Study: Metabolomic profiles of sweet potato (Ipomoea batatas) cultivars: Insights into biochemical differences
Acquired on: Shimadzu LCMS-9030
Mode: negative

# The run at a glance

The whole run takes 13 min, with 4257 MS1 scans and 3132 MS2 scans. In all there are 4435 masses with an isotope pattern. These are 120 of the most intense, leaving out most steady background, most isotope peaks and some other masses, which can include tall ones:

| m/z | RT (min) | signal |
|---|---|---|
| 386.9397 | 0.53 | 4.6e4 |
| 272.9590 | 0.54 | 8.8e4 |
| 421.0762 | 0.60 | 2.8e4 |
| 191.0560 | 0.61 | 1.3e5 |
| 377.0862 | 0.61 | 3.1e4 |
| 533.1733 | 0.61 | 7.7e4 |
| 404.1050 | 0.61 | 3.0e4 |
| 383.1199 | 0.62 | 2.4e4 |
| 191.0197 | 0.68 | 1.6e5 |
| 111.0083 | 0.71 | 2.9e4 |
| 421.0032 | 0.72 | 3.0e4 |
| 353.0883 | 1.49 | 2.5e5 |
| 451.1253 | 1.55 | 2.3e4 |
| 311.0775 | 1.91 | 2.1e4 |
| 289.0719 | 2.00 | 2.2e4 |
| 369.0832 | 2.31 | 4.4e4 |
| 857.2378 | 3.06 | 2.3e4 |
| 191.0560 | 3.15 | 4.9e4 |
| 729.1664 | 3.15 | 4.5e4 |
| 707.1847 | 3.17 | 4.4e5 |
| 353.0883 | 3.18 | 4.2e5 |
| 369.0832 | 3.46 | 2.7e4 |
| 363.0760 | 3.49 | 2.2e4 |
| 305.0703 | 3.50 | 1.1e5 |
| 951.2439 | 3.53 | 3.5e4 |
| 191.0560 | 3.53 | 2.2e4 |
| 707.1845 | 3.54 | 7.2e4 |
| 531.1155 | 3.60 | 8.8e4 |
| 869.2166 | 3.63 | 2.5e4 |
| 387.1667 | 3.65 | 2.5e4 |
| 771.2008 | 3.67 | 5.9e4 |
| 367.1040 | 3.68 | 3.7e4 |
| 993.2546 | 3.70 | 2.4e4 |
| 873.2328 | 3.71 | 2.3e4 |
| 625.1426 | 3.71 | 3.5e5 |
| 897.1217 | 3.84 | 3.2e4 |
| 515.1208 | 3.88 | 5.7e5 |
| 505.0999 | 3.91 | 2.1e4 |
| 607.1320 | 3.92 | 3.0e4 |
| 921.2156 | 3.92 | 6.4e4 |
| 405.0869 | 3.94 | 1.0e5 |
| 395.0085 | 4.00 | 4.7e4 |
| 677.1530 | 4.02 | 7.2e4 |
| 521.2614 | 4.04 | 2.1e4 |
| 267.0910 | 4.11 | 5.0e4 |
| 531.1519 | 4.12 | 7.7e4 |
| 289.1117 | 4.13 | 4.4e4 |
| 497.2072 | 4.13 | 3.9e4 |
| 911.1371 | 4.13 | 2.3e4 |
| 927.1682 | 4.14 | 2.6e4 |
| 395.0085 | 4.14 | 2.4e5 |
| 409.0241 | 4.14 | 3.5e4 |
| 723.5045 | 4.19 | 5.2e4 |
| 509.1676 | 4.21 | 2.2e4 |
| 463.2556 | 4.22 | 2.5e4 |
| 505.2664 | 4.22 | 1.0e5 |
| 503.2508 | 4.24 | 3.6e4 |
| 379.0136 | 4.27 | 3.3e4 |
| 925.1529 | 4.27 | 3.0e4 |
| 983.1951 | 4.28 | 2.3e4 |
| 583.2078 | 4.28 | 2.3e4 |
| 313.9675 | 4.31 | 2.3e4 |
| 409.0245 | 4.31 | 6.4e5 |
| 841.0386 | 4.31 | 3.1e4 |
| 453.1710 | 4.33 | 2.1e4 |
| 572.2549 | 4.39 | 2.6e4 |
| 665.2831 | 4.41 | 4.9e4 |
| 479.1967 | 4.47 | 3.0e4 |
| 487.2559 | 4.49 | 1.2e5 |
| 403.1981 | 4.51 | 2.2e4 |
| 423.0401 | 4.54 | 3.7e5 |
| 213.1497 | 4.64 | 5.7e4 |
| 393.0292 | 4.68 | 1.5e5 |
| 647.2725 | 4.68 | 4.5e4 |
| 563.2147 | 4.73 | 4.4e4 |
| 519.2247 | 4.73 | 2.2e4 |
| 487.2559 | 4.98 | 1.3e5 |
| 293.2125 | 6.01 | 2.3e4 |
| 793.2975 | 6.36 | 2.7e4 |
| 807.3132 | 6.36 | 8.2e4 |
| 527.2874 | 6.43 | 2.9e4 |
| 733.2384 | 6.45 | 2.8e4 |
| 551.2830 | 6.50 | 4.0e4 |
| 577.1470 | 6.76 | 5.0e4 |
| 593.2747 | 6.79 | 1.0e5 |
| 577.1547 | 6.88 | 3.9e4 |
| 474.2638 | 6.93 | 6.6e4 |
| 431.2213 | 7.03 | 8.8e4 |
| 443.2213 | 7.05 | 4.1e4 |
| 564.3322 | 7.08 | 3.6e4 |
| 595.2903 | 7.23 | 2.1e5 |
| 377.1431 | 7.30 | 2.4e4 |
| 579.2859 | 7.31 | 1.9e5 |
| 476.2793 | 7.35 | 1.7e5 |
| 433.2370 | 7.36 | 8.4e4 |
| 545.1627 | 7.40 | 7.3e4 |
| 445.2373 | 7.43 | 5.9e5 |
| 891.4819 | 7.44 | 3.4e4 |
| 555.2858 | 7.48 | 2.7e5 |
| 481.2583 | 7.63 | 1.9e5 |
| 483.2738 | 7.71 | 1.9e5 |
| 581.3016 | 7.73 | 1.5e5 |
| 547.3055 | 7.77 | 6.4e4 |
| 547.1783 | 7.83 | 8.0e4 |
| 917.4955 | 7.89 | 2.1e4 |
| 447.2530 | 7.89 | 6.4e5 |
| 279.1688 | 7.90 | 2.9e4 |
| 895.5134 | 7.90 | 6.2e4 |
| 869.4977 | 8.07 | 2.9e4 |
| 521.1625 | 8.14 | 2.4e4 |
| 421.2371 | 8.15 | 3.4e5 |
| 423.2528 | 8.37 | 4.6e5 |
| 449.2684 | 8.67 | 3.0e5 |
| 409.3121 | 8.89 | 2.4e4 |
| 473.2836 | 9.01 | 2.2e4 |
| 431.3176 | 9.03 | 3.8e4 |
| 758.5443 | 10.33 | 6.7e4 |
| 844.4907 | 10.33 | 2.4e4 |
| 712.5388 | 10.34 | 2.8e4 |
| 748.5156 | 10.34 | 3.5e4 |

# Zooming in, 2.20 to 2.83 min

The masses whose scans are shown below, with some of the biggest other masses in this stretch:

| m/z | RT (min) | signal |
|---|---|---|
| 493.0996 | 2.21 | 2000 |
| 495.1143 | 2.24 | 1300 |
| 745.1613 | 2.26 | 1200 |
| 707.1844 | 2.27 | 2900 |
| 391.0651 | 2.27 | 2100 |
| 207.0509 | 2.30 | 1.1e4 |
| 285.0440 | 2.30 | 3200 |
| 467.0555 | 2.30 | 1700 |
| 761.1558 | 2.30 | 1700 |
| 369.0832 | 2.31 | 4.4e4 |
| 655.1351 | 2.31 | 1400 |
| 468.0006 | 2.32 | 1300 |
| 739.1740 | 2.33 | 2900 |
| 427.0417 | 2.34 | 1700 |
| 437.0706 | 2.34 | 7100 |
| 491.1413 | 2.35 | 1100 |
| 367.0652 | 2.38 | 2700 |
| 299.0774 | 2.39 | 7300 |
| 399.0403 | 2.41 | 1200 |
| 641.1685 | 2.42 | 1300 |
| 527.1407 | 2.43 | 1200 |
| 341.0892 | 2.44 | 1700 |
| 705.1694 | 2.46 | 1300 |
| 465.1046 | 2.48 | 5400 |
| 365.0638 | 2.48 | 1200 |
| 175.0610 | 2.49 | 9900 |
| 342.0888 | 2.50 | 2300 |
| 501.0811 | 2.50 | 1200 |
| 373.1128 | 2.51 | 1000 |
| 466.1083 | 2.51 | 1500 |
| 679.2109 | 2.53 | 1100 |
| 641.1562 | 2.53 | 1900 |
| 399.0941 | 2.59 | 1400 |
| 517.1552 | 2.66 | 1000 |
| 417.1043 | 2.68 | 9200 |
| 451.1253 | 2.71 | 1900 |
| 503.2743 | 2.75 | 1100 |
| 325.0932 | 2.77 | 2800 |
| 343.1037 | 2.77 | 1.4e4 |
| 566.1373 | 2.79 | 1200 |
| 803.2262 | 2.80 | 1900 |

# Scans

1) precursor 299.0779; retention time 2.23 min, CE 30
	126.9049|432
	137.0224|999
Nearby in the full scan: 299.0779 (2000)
Tentative composition C13H15O8-. A better scan would help confirm this. Much of the strong signal is not assigned to this ion.

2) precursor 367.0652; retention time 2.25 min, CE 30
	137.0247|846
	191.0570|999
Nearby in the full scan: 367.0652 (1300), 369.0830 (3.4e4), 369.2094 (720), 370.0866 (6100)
Tentative composition C14H16NaO10-. This ion alone may not settle the call.

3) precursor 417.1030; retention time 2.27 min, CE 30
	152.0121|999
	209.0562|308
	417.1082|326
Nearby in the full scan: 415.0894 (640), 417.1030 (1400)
[M-H]- of C17H22O12; a weak lead is O=C(O)c1cc(OC2OCC(O)C(O)C2OC2OCC(O)(CO)C2O)ccc1O or something close to it. Class: Organooxygen compounds. A better scan would help confirm this.
Assigned peaks:
152.0121 C7H4O4-•
417.1082 C17H21O12- (precursor)
Candidates for C17H22O12 [M-H]-, with the chance of each:
O=C(O)c1cc(OC2OCC(O)C(O)C2OC2OCC(O)(CO)C2O)ccc1O (24%)
not listed (76%)

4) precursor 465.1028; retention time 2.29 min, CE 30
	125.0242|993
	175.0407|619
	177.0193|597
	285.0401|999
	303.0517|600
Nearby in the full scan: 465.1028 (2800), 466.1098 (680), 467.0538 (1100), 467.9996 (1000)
[M-H]- of C21H22O12; a weak lead is Taxifolin 7-glucoside, O=C1c2c(O)cc(OC3OC(CO)C(O)C(O)C3O)cc2OC(c2ccc(O)c(O)c2)C1O or something close to it.
Assigned peaks:
125.0242 C6H5O3-
175.0407 C10H7O3-
177.0193 C9H5O4-
285.0401 C15H9O6-
303.0517 C15H11O7-
Candidates for C21H22O12 [M-H]-, with the chance of each:
Taxifolin 7-glucoside, O=C1c2c(O)cc(OC3OC(CO)C(O)C(O)C3O)cc2OC(c2ccc(O)c(O)c2)C1O (12%)
Helicioside B, O=C1c2c(OC3OC(CO)C(O)C(O)C3O)cc(O)cc2OC(c2ccc(O)c(O)c2)C1O (3%)
O=C1c2c(O)cc(OC3OC(CO)C(O)C(O)C3O)cc2OC(c2ccc(O)cc2O)C1O (3%)
not listed (82%)

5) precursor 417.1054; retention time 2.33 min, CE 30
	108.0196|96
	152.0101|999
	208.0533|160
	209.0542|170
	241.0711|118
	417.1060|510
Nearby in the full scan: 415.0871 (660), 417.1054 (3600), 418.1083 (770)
Losses from the precursor: C6H8O6 to 241.0711. Ranked ion formulas (unconfirmed): C18H17N4O8-, score 0.53. The first would be C18H18N4O8 as [M-H]-. Assuming C18H17N4O8-: assigned ions: 241.0711 C11H13O6-, 108.0196 C4H2N3O-.

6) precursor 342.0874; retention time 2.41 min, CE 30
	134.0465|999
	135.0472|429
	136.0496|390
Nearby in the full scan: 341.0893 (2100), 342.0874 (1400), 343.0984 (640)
Likely 5'-methylthioadenosine, CSCC1OC(n2cnc3c(N)ncnc32)C(O)C1O or a close isomer (C11H15N5O3S, [M+HCOO]-). A better scan would help confirm this.

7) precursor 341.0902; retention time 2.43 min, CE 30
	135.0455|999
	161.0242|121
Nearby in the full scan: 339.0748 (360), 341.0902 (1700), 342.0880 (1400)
Ion formula C15H17O9-; adduct and structure open.
Assigned peaks:
135.0455 C8H7O2-
161.0242 C9H5O3-

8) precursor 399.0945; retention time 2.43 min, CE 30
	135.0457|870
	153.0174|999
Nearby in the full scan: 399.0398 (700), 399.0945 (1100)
Tentative composition C17H19O11-. A better scan would help confirm this. Much of the strong signal is not assigned to this ion.

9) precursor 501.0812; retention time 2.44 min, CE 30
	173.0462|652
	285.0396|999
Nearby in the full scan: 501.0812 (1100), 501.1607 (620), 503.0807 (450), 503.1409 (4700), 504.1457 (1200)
Elutes with scan 4, and the two masses fit one molecule, C21H22O12, as [M-H]- there and [M+Cl]- here. That would make the ion C21H22ClO12-.
Assigned peaks:
173.0462 C7H9O5-
285.0396 C15H9O6-

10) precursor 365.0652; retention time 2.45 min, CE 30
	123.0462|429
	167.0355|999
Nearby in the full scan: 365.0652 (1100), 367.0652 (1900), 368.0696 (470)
C14H18ClO9-; most likely C14H18O9 as [M+Cl]-. No structure assigned. This ion alone may not settle the call.
Assigned peaks:
167.0355 C8H7O4-

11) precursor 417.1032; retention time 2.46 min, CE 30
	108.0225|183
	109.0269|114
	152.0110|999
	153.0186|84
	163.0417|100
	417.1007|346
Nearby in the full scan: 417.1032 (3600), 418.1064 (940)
[M-H]- of C17H22O12; a weak lead is O=C(O)c1cc(OC2OCC(O)C(O)C2OC2OCC(O)(CO)C2O)ccc1O or something close to it. Class: Organooxygen compounds.
Assigned peaks:
108.0225 C6H4O2-•
152.0110 C7H4O4-•
153.0186 C7H5O4-
417.1007 C17H21O12- (precursor)
Candidates for C17H22O12 [M-H]-, with the chance of each:
O=C(O)c1cc(OC2OCC(O)C(O)C2OC2OCC(O)(CO)C2O)ccc1O (30%)
not listed (70%)

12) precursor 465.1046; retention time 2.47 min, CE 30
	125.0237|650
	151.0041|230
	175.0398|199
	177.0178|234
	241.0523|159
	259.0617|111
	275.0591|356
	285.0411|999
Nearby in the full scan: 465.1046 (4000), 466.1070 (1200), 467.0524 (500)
Likely Taxifolin 7-glucoside, O=C1c2c(O)cc(OC3OC(CO)C(O)C(O)C3O)cc2OC(c2ccc(O)c(O)c2)C1O or a close isomer (C21H22O12, [M-H]-).
Assigned peaks:
125.0237 C6H5O3-
175.0398 C10H7O3-
259.0617 C14H11O5-
285.0411 C15H9O6-

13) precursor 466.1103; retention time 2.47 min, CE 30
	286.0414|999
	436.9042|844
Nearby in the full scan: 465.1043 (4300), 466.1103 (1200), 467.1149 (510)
Tentative composition C21H21O12-. The selected precursor is its M+1 isotope peak.

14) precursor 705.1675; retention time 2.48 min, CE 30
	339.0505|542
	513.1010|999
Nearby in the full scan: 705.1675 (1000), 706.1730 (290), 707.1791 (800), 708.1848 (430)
Tentative composition C32H33O18-. A better scan would help confirm this.
Assigned peaks:
339.0505 C18H11O7-
513.1010 C25H21O12-
Candidates for C32H34O18 [M-H]-, with the chance of each:
O=C(OC1CC(O)(C(=O)O)CC(O)C1O)C1=Cc2cc(O)c(O)cc2C(c2ccc(O)c(O)c2)C1C(=O)OC1CC(O)(C(=O)O)CC(O)C1O (25%)
not listed (75%)

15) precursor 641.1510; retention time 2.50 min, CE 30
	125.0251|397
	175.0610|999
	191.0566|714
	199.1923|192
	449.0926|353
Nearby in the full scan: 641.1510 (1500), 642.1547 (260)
Tentative composition C31H29O15-. A better scan would help confirm this.
Assigned peaks:
125.0251 C6H5O3-
175.0610 C7H11O5-
191.0566 C7H11O6-
449.0926 C17H21O14-

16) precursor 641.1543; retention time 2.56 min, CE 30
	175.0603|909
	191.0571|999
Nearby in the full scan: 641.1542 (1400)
Tentative composition C31H29O15-. A better scan would help confirm this.

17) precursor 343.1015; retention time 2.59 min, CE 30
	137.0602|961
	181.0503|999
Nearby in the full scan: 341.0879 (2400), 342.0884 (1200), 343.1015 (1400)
Tentative composition C15H19O9-.
Assigned peaks:
137.0602 C8H9O2-
181.0503 C9H9O4-

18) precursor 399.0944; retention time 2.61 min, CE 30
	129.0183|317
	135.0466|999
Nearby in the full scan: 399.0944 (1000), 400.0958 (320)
Tentative composition C17H19O11-. A better scan would help confirm this.

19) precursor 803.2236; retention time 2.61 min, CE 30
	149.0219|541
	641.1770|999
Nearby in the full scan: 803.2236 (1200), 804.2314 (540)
Tentative composition C34H43O22-. A better scan would help confirm this.

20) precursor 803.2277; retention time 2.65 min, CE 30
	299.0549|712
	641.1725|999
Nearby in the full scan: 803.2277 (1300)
Tentative composition C34H43O22-. A better scan would help confirm this.
Assigned peaks:
299.0549 C16H11O6-
641.1725 C28H33O17-

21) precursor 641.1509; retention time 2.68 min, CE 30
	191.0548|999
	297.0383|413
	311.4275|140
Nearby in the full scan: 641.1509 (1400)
Tentative composition C31H29O15-.
Assigned peaks:
191.0548 C7H11O6-

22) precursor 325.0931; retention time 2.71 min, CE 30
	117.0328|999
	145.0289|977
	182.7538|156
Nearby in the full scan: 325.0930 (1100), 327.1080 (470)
Tentative composition C15H17O8-. A better scan would help confirm this. Much of the strong signal is not assigned to this ion.

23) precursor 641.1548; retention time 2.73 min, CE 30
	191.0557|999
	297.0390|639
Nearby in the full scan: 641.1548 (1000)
Tentative composition C31H29O15-.
Assigned peaks:
191.0557 C7H11O6-
297.0390 C16H9O6-

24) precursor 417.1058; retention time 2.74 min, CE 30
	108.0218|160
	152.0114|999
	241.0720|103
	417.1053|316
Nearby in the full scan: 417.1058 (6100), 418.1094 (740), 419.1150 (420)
C17H21O12-; most likely C17H22O12 as [M-H]-. No structure assigned.
Assigned peaks:
108.0218 C6H4O2-•
152.0114 C7H4O4-•
241.0720 C11H13O6-
417.1053 C17H21O12- (precursor)
Candidates for C17H22O12 [M-H]-, with the chance of each:
O=C(O)c1cc(OC2OCC(O)C(O)C2OC2OCC(O)(CO)C2O)ccc1O (22%)
not listed (78%)

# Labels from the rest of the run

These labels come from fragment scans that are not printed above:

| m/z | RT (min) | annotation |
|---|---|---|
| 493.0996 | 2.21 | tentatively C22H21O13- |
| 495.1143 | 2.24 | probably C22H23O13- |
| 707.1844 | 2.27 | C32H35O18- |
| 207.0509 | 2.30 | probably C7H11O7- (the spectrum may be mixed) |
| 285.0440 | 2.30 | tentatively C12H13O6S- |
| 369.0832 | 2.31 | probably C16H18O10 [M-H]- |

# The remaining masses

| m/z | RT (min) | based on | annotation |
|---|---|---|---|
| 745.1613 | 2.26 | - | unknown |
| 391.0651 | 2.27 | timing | probably [M+Na-2H]- of the molecule that gives 369.0832 (C16H18O10) |
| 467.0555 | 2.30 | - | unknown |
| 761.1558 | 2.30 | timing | probably [2M+Na-2H]- of the molecule that gives 369.0832 (C16H18O10) |
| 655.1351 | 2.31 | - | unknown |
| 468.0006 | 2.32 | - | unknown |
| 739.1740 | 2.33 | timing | probably [2M-H]- of the molecule that gives 369.0832 (C16H18O10) |
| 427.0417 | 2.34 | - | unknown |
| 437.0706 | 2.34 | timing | probably [M-H+HCOONa]- of the molecule that gives 369.0832 (C16H18O10) |
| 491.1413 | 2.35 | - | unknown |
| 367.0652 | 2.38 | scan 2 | tentatively C14H16NaO10- |
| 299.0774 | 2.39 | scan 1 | tentatively C13H15O8- (the spectrum may be mixed) |
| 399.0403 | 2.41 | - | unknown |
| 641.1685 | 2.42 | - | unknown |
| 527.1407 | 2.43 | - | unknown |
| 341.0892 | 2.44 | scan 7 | C15H17O9- |
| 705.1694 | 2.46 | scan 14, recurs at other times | tentatively C32H33O18- (perhaps background, or a peak's tail) |
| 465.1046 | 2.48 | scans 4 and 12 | likely Taxifolin 7-glucoside or an isomer, C21H22O12 [M-H]- |
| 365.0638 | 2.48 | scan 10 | probably C14H18O9 [M+Cl]- |
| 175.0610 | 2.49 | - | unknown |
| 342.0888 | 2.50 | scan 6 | likely 5'-methylthioadenosine or an isomer, C11H15N5O3S [M+HCOO]- |
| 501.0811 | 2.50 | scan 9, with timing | probably [M+Cl]- of the molecule that gives 465.1046 (likely Taxifolin 7-glucoside or an isomer) |
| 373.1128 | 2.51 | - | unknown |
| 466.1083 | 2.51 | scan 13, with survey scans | probably an isotope peak of 465.1046 |
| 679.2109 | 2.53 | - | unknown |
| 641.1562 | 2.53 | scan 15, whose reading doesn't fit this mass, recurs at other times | unknown (perhaps background, or a peak's tail) |
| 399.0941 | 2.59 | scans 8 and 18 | tentatively C17H19O11- (the spectrum may be mixed) |
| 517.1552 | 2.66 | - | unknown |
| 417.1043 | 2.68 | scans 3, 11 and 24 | tentatively O=C(O)c1cc(OC2OCC(O)C(O)C2OC2OCC(O)(CO)C2O)ccc1O or an isomer, C17H22O12 [M-H]- |
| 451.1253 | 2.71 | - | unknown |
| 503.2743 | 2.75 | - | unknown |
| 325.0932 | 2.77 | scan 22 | tentatively C15H17O8- (the spectrum may be mixed) |
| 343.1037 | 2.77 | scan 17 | tentatively C15H19O9- |
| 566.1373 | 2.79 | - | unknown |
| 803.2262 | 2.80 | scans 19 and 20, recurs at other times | tentatively C34H43O22- (perhaps background, or a peak's tail) |

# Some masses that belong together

- At 2.31 min, 5 masses probably come from one molecule, C16H18O10: 369.0832 [M-H]-, 391.0651 [M+Na-2H]-, 437.0706 [M-H+HCOONa]-, 739.1740 [2M-H]- and 761.1558 [2M+Na-2H]-.
- At 2.48 min, 2 masses probably come from one molecule, likely Taxifolin 7-glucoside or an isomer (C21H22O12): 465.1046 [M-H]- and 501.0811 [M+Cl]-.